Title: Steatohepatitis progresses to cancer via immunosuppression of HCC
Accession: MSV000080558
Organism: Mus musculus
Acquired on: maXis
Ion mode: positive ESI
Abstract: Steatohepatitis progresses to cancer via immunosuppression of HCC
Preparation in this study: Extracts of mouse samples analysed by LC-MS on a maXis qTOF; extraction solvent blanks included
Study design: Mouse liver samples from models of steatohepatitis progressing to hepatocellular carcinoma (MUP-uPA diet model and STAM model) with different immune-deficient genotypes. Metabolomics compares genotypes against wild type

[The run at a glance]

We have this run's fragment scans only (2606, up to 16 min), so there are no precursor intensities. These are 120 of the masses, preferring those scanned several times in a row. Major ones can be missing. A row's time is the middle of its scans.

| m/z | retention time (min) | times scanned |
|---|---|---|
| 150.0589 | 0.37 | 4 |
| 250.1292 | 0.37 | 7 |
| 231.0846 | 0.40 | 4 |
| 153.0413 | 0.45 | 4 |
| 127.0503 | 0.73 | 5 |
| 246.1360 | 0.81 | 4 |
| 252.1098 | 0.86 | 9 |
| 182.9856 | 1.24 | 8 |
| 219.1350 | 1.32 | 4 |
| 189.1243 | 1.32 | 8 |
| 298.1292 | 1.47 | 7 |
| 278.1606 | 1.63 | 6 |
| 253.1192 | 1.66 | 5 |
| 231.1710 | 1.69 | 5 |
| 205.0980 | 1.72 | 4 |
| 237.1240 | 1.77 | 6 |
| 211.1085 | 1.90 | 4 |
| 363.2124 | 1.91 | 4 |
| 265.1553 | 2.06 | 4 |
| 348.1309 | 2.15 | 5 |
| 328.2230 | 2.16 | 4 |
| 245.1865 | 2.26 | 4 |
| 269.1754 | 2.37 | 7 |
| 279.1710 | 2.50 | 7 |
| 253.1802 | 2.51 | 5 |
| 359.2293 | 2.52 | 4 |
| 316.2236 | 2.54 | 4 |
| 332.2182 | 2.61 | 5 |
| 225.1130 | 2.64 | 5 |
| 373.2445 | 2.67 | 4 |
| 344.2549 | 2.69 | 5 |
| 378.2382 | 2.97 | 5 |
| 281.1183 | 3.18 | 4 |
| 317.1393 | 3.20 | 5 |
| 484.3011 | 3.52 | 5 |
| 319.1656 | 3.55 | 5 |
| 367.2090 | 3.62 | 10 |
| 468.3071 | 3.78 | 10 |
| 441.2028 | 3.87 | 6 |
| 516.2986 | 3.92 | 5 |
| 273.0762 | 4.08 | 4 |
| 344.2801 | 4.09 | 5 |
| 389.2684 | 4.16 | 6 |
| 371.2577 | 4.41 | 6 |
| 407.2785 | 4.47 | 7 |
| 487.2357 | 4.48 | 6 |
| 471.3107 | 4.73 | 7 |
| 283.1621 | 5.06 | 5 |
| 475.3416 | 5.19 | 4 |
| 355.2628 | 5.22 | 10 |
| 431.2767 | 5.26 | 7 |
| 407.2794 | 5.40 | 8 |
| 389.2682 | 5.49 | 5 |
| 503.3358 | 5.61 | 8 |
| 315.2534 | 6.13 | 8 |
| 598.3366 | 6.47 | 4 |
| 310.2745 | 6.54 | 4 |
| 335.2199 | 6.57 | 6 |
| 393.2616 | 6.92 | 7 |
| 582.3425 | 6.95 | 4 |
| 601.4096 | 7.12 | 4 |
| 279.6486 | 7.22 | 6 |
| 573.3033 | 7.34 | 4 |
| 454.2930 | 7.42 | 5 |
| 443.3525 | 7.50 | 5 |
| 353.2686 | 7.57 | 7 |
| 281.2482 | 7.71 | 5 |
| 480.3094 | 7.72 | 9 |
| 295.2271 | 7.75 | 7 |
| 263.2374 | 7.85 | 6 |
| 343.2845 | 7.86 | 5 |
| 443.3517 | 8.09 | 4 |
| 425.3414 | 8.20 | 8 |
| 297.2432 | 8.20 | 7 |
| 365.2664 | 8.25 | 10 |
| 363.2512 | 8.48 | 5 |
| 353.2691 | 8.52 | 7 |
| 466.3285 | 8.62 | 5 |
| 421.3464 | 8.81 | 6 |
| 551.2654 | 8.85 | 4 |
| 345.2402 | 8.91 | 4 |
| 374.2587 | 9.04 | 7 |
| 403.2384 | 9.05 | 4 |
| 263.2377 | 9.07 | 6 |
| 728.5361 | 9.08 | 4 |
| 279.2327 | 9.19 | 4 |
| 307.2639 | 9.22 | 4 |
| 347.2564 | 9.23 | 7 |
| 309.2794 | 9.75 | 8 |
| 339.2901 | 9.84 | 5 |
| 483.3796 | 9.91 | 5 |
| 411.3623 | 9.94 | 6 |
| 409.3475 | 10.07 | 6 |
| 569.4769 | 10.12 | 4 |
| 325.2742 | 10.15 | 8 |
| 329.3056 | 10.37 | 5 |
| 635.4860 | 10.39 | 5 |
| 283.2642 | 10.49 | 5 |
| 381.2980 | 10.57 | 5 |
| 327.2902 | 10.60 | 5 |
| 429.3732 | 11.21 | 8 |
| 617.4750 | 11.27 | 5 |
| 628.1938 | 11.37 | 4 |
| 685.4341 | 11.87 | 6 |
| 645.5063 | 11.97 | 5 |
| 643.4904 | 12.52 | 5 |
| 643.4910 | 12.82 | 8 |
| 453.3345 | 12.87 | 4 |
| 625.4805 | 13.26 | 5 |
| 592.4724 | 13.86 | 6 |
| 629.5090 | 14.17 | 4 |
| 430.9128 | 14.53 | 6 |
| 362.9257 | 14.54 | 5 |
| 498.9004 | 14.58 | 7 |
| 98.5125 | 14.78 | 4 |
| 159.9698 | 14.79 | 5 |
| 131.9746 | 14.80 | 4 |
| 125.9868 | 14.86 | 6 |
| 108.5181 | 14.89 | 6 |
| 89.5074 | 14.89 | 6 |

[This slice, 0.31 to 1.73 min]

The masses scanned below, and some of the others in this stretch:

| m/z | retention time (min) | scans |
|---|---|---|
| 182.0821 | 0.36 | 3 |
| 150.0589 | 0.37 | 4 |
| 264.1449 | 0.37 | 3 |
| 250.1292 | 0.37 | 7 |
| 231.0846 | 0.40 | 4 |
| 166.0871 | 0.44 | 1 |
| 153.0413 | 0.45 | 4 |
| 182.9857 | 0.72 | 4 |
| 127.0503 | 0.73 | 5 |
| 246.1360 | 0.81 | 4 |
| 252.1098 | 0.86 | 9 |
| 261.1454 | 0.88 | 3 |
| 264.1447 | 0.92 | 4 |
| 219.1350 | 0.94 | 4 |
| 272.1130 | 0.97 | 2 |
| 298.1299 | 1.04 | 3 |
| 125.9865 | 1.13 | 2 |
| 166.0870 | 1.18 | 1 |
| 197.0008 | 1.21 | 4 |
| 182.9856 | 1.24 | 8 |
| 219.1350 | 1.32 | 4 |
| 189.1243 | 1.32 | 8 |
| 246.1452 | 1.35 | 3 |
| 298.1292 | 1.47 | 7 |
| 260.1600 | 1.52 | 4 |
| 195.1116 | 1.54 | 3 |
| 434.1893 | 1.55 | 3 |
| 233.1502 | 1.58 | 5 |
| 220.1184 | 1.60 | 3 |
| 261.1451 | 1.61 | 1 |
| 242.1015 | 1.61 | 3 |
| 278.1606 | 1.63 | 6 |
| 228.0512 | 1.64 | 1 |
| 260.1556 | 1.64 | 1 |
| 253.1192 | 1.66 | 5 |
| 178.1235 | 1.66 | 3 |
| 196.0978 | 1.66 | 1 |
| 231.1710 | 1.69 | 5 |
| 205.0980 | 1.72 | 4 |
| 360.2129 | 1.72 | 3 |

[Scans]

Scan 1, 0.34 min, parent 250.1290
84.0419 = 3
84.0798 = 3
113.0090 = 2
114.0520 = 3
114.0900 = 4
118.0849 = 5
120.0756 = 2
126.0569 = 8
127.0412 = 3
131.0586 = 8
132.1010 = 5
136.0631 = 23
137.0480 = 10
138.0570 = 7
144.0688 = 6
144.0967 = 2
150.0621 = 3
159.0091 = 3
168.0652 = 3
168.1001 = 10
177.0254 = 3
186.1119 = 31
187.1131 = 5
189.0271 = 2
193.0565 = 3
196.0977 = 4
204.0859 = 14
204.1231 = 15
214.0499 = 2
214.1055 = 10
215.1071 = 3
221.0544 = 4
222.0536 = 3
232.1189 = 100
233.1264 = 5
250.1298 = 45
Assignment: Likely formula C10H19NO6 ([M+H]+, ion C10H20NO6+).
Peak formulas, by exact mass:
132.1010 = C6H14NO2+
186.1119 = C9H16NO3+
196.0977 = C10H14NO3+
204.0859 = C8H14NO5+
204.1231 = C9H18NO4+
232.1189 = C10H18NO5+
250.1298 = precursor
Ranked candidates for C10H19NO6 [M+H]+:
0.23 CC(C)C(NCC(=O)C(O)C(O)CO)C(=O)O
0.09 O=C(O)C1CCCN1CC(O)C(O)C(O)CO
0.04 Conagenin, CC(O)C(C)C(O)C(=O)NC(C)(CO)C(=O)O
0.64 other

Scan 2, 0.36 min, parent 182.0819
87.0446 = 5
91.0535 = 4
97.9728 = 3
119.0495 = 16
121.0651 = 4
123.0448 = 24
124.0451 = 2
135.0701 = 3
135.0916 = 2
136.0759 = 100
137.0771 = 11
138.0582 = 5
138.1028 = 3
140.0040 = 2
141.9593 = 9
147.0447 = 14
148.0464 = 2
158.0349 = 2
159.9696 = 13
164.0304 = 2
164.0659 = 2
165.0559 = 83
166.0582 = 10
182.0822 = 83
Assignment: Tentative: Tyrosine (C9H11NO3, [M+H]+), c1cc(CC(N)C(=O)O)ccc1O, or a close isomer. Compound class: Organic acids and derivatives > Carboxylic acids and derivatives.
Peak formulas, by exact mass:
91.0535 = C7H7+
119.0495 = C8H7O+
121.0651 = C8H9O+
123.0448 = C7H7O2+
136.0759 = C8H10NO+
147.0447 = C9H7O2+
165.0559 = C9H9O3+
182.0822 = precursor

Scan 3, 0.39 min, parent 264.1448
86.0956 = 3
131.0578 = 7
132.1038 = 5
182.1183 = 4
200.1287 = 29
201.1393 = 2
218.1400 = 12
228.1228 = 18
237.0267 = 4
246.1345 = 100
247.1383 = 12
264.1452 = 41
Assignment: Likely formula C11H21NO6 ([M+H]+, ion C11H22NO6+). Class: Carboxylic acids and derivatives.
Peak formulas, by exact mass:
200.1287 = C10H18NO3+
218.1400 = C10H20NO4+
228.1228 = C11H18NO4+
246.1345 = C11H20NO5+
264.1452 = precursor
Ranked candidates for C11H21NO6 [M+H]+:
0.19 CC(C)CC(NCC(=O)C(O)C(O)CO)C(=O)O
0.11 CC(C)CC(NCC1(O)OCC(O)C1O)C(=O)O (in silico)
0.04 CCC(C)C(NCC(=O)C(O)C(O)CO)C(=O)O
0.66 other

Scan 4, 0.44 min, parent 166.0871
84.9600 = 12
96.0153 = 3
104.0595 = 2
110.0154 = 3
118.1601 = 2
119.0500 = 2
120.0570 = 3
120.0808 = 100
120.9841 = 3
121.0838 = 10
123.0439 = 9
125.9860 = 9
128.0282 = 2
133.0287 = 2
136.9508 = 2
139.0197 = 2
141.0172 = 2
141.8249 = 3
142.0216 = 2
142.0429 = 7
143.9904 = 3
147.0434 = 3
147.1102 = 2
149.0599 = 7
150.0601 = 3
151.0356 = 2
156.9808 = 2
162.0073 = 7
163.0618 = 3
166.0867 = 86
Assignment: Likely formula C9H11NO2 ([M+H]+, ion C9H12NO2+).
Peak formulas, by exact mass:
120.0808 = C8H10N+
123.0439 = C7H7O2+
149.0599 = C9H9O2+
166.0867 = precursor
Ranked candidates:
0.07 Phenylalanine, NC(Cc1ccccc1)C(=O)O as [M+H]+
0.06 Cinnamic acid, O=C(O)C=Cc1ccccc1 as [M+NH4]+
0.87 other

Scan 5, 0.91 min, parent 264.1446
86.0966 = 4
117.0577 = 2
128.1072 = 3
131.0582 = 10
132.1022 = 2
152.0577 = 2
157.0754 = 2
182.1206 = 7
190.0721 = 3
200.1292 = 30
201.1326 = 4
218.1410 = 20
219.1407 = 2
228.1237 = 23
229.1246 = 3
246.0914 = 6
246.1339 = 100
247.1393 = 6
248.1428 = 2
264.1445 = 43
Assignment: Likely formula C11H21NO6 ([M+H]+, ion C11H22NO6+). Class: Carboxylic acids and derivatives.
Peak formulas, by exact mass:
200.1292 = C10H18NO3+
218.1410 = C10H20NO4+
228.1237 = C11H18NO4+
246.1339 = C11H20NO5+
264.1445 = precursor
Ranked candidates for C11H21NO6 [M+H]+:
0.19 CC(C)CC(NCC(=O)C(O)C(O)CO)C(=O)O
0.11 CC(C)CC(NCC1(O)OCC(O)C1O)C(=O)O (in silico)
0.04 CCC(C)C(NCC(=O)C(O)C(O)CO)C(=O)O
0.66 other

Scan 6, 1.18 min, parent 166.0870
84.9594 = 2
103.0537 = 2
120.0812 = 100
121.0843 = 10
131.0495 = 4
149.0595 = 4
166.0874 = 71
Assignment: [M+H]+, C9H11NO2, c1ccc(CC(N)C(=O)O)cc1, Phenylalanine [level 2]. Belongs to Organic acids and derivatives / Carboxylic acids and derivatives.
Peak formulas, by exact mass:
103.0537 = C8H7+
120.0812 = C8H10N+
131.0495 = C9H7O+
149.0595 = C9H9O2+
166.0874 = precursor

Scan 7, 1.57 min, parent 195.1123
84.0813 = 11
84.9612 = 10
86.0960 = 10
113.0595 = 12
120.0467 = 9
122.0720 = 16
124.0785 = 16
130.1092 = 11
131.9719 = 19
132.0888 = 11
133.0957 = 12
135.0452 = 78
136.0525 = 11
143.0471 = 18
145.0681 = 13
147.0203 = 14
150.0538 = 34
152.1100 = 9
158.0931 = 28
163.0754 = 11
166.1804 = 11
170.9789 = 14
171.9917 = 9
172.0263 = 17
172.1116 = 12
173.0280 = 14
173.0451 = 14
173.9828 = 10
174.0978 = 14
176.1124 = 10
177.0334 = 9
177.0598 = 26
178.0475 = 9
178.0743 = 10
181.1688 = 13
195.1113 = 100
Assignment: Ion formula probably C8H16N2NaO2+. Another ion of the same compound would help confirm this.

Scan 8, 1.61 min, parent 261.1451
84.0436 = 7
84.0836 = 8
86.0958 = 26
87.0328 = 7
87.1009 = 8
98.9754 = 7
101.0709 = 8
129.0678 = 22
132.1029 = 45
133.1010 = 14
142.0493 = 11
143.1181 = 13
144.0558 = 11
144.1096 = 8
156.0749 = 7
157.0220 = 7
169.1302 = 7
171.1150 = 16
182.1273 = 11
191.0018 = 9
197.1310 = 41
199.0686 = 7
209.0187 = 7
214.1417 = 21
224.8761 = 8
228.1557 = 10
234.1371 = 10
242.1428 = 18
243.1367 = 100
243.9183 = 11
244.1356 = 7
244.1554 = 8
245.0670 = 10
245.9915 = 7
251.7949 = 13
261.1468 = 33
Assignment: Likely formula C11H20N2O5 ([M+H]+, ion C11H21N2O5+). Class: Carboxylic acids and derivatives.
Peak formulas, by exact mass:
84.0436 = C4H6NO+
86.0958 = C5H12N+
101.0709 = C4H9N2O+
132.1029 = C6H14NO2+
133.1010 = C10H13+
142.0493 = C6H8NO3+
143.1181 = C7H15N2O+
243.1367 = C11H19N2O4+
261.1468 = precursor
Ranked candidates for C11H20N2O5 [M+H]+:
0.21 gamma-Glutamylleucine, CC(C)CC(NC(=O)CCC(N)C(=O)O)C(=O)O
0.79 other

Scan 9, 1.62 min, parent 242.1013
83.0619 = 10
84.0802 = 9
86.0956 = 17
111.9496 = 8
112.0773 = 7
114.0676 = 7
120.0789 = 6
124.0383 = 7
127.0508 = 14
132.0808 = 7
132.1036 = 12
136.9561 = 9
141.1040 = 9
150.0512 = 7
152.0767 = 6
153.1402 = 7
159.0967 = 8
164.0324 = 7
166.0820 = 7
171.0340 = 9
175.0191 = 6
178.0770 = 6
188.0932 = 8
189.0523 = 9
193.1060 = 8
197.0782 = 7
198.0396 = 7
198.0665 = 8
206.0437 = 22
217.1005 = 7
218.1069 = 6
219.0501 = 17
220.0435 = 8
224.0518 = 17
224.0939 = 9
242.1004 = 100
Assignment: Ion formula probably C11H16NO5+. This scan alone may not settle the call.

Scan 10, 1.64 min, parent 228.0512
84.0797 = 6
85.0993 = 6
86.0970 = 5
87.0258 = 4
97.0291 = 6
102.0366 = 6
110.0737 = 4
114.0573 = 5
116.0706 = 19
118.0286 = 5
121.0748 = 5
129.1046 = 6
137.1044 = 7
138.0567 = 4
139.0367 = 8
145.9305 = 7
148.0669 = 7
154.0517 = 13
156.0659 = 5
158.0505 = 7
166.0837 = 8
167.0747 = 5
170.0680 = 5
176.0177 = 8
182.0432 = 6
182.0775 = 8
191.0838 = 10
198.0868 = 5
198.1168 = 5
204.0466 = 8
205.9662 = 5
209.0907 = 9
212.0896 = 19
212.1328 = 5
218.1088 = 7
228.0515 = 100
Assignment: Composition C9H10NO6+; not identified further. This scan alone may not settle the call.

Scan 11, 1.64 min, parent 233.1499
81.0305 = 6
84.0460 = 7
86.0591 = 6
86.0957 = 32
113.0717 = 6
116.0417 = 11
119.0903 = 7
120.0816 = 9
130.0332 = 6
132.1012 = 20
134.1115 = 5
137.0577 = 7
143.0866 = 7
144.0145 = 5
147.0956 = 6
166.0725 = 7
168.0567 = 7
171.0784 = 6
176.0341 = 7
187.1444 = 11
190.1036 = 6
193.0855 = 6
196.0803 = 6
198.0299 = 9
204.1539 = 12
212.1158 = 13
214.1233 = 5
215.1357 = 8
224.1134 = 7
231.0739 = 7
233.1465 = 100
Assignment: Neutral losses: CH2O2 to 187.1444. Formula candidates: C10H21N2O4+, score 0.67. The first would be C10H20N2O4 as [M+H]+. Under C10H21N2O4+: fragment formulas: 187.1444 C9H19N2O2+, 132.1012 C6H14NO2+, 120.0816 C8H10N+, 113.0717 C5H9N2O+, 86.0957 C5H12N+, 86.0591 C4H8NO+, 84.0460 C4H6NO+. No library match.

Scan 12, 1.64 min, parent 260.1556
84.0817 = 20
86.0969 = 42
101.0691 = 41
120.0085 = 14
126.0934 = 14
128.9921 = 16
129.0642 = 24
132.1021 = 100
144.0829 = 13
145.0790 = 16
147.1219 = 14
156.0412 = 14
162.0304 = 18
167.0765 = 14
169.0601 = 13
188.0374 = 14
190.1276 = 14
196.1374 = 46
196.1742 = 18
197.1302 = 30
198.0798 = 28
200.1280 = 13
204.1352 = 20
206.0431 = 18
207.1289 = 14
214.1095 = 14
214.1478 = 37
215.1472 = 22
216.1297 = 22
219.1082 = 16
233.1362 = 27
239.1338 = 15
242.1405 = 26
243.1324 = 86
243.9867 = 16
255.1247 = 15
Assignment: Low-mass fragments fit 84.0817 C5H10N+. Often a marker: 84.0817 (lysine or pipecolate immonium); isomers are possible. Formula: undetermined. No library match.

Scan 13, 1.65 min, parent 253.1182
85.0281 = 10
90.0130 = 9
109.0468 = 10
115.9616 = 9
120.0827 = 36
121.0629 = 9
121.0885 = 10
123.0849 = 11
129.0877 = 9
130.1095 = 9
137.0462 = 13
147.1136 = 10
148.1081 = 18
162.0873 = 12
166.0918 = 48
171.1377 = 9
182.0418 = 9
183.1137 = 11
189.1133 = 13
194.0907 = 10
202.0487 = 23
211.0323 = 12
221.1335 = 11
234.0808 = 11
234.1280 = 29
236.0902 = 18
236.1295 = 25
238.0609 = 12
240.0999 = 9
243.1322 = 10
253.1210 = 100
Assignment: Composition C12H17N2O4+; not identified further. This scan alone may not settle the call.

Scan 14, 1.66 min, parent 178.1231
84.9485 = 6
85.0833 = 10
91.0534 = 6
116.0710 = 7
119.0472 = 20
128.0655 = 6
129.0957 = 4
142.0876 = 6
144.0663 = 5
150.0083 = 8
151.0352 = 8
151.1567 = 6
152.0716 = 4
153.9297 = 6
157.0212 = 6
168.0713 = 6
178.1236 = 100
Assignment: Composition C11H16NO+; not identified further. This scan alone may not settle the call.

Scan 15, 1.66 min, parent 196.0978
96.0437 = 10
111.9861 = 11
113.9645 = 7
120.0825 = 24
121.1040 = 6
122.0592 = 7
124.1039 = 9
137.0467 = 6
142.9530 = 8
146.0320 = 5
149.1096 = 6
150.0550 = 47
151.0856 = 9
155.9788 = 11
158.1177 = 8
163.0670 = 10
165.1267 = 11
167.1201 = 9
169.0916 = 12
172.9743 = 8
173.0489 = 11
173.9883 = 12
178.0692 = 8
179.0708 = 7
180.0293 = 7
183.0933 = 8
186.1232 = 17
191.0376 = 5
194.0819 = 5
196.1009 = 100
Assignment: Neutral losses: NH3 to 179.0708, C2H6O to 150.0550. Formula: undetermined. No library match.

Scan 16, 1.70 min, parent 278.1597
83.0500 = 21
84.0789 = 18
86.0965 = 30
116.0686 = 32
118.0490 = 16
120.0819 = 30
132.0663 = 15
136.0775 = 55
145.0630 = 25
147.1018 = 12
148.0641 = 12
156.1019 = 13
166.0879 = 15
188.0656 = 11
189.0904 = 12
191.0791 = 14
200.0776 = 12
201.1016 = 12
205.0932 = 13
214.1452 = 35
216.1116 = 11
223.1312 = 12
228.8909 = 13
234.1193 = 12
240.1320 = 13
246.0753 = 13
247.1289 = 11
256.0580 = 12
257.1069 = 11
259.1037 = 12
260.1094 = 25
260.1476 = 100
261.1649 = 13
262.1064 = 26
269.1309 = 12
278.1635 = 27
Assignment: Composition C12H24NO6+; not identified further. This scan alone may not settle the call.

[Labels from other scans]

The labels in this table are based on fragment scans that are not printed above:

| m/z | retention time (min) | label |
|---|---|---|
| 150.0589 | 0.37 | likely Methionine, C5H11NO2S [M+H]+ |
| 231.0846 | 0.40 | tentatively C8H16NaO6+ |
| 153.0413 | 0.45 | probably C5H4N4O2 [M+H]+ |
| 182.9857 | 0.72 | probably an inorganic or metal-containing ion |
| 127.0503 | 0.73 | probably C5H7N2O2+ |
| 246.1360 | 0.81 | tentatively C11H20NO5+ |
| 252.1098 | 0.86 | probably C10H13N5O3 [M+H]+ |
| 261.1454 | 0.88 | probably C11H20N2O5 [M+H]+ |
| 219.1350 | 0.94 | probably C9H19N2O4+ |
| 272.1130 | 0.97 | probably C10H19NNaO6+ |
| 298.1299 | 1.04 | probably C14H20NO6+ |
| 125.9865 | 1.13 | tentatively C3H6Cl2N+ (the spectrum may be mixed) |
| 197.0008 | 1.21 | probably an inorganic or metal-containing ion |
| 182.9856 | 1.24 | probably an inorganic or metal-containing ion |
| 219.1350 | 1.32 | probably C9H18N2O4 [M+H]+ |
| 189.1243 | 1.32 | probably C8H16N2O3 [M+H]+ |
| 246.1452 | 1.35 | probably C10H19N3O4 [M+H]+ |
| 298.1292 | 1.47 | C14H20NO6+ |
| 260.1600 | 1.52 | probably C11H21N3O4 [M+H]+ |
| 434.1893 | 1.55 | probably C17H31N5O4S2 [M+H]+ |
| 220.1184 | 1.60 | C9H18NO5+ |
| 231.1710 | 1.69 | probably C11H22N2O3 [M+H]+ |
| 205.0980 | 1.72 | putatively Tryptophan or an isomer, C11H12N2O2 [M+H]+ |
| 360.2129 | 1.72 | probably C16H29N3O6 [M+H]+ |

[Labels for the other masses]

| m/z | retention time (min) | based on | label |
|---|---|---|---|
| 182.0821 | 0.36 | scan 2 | tentatively Tyrosine or an isomer, C9H11NO3 [M+H]+ |
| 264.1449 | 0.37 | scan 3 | probably C11H21NO6 [M+H]+ |
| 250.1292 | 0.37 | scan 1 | probably C10H19NO6 [M+H]+ |
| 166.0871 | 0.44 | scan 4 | probably C9H11NO2 [M+H]+ |
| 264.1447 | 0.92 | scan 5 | probably C11H21NO6 [M+H]+ |
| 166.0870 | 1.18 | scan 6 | putatively Phenylalanine, C9H11NO2 [M+H]+ |
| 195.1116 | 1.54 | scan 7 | tentatively C8H16N2NaO2+ |
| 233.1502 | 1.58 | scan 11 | no label |
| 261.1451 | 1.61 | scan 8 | probably C11H20N2O5 [M+H]+ |
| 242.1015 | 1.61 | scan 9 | tentatively C11H16NO5+ |
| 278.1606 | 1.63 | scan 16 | probably C12H24NO6+ |
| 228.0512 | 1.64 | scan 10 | probably C9H10NO6+ |
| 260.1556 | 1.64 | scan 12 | no label |
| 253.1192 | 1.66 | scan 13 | probably C12H17N2O4+ |
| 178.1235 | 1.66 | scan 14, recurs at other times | probably C11H16NO+ (perhaps background, or a peak's tail) |
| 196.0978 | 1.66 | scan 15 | no label |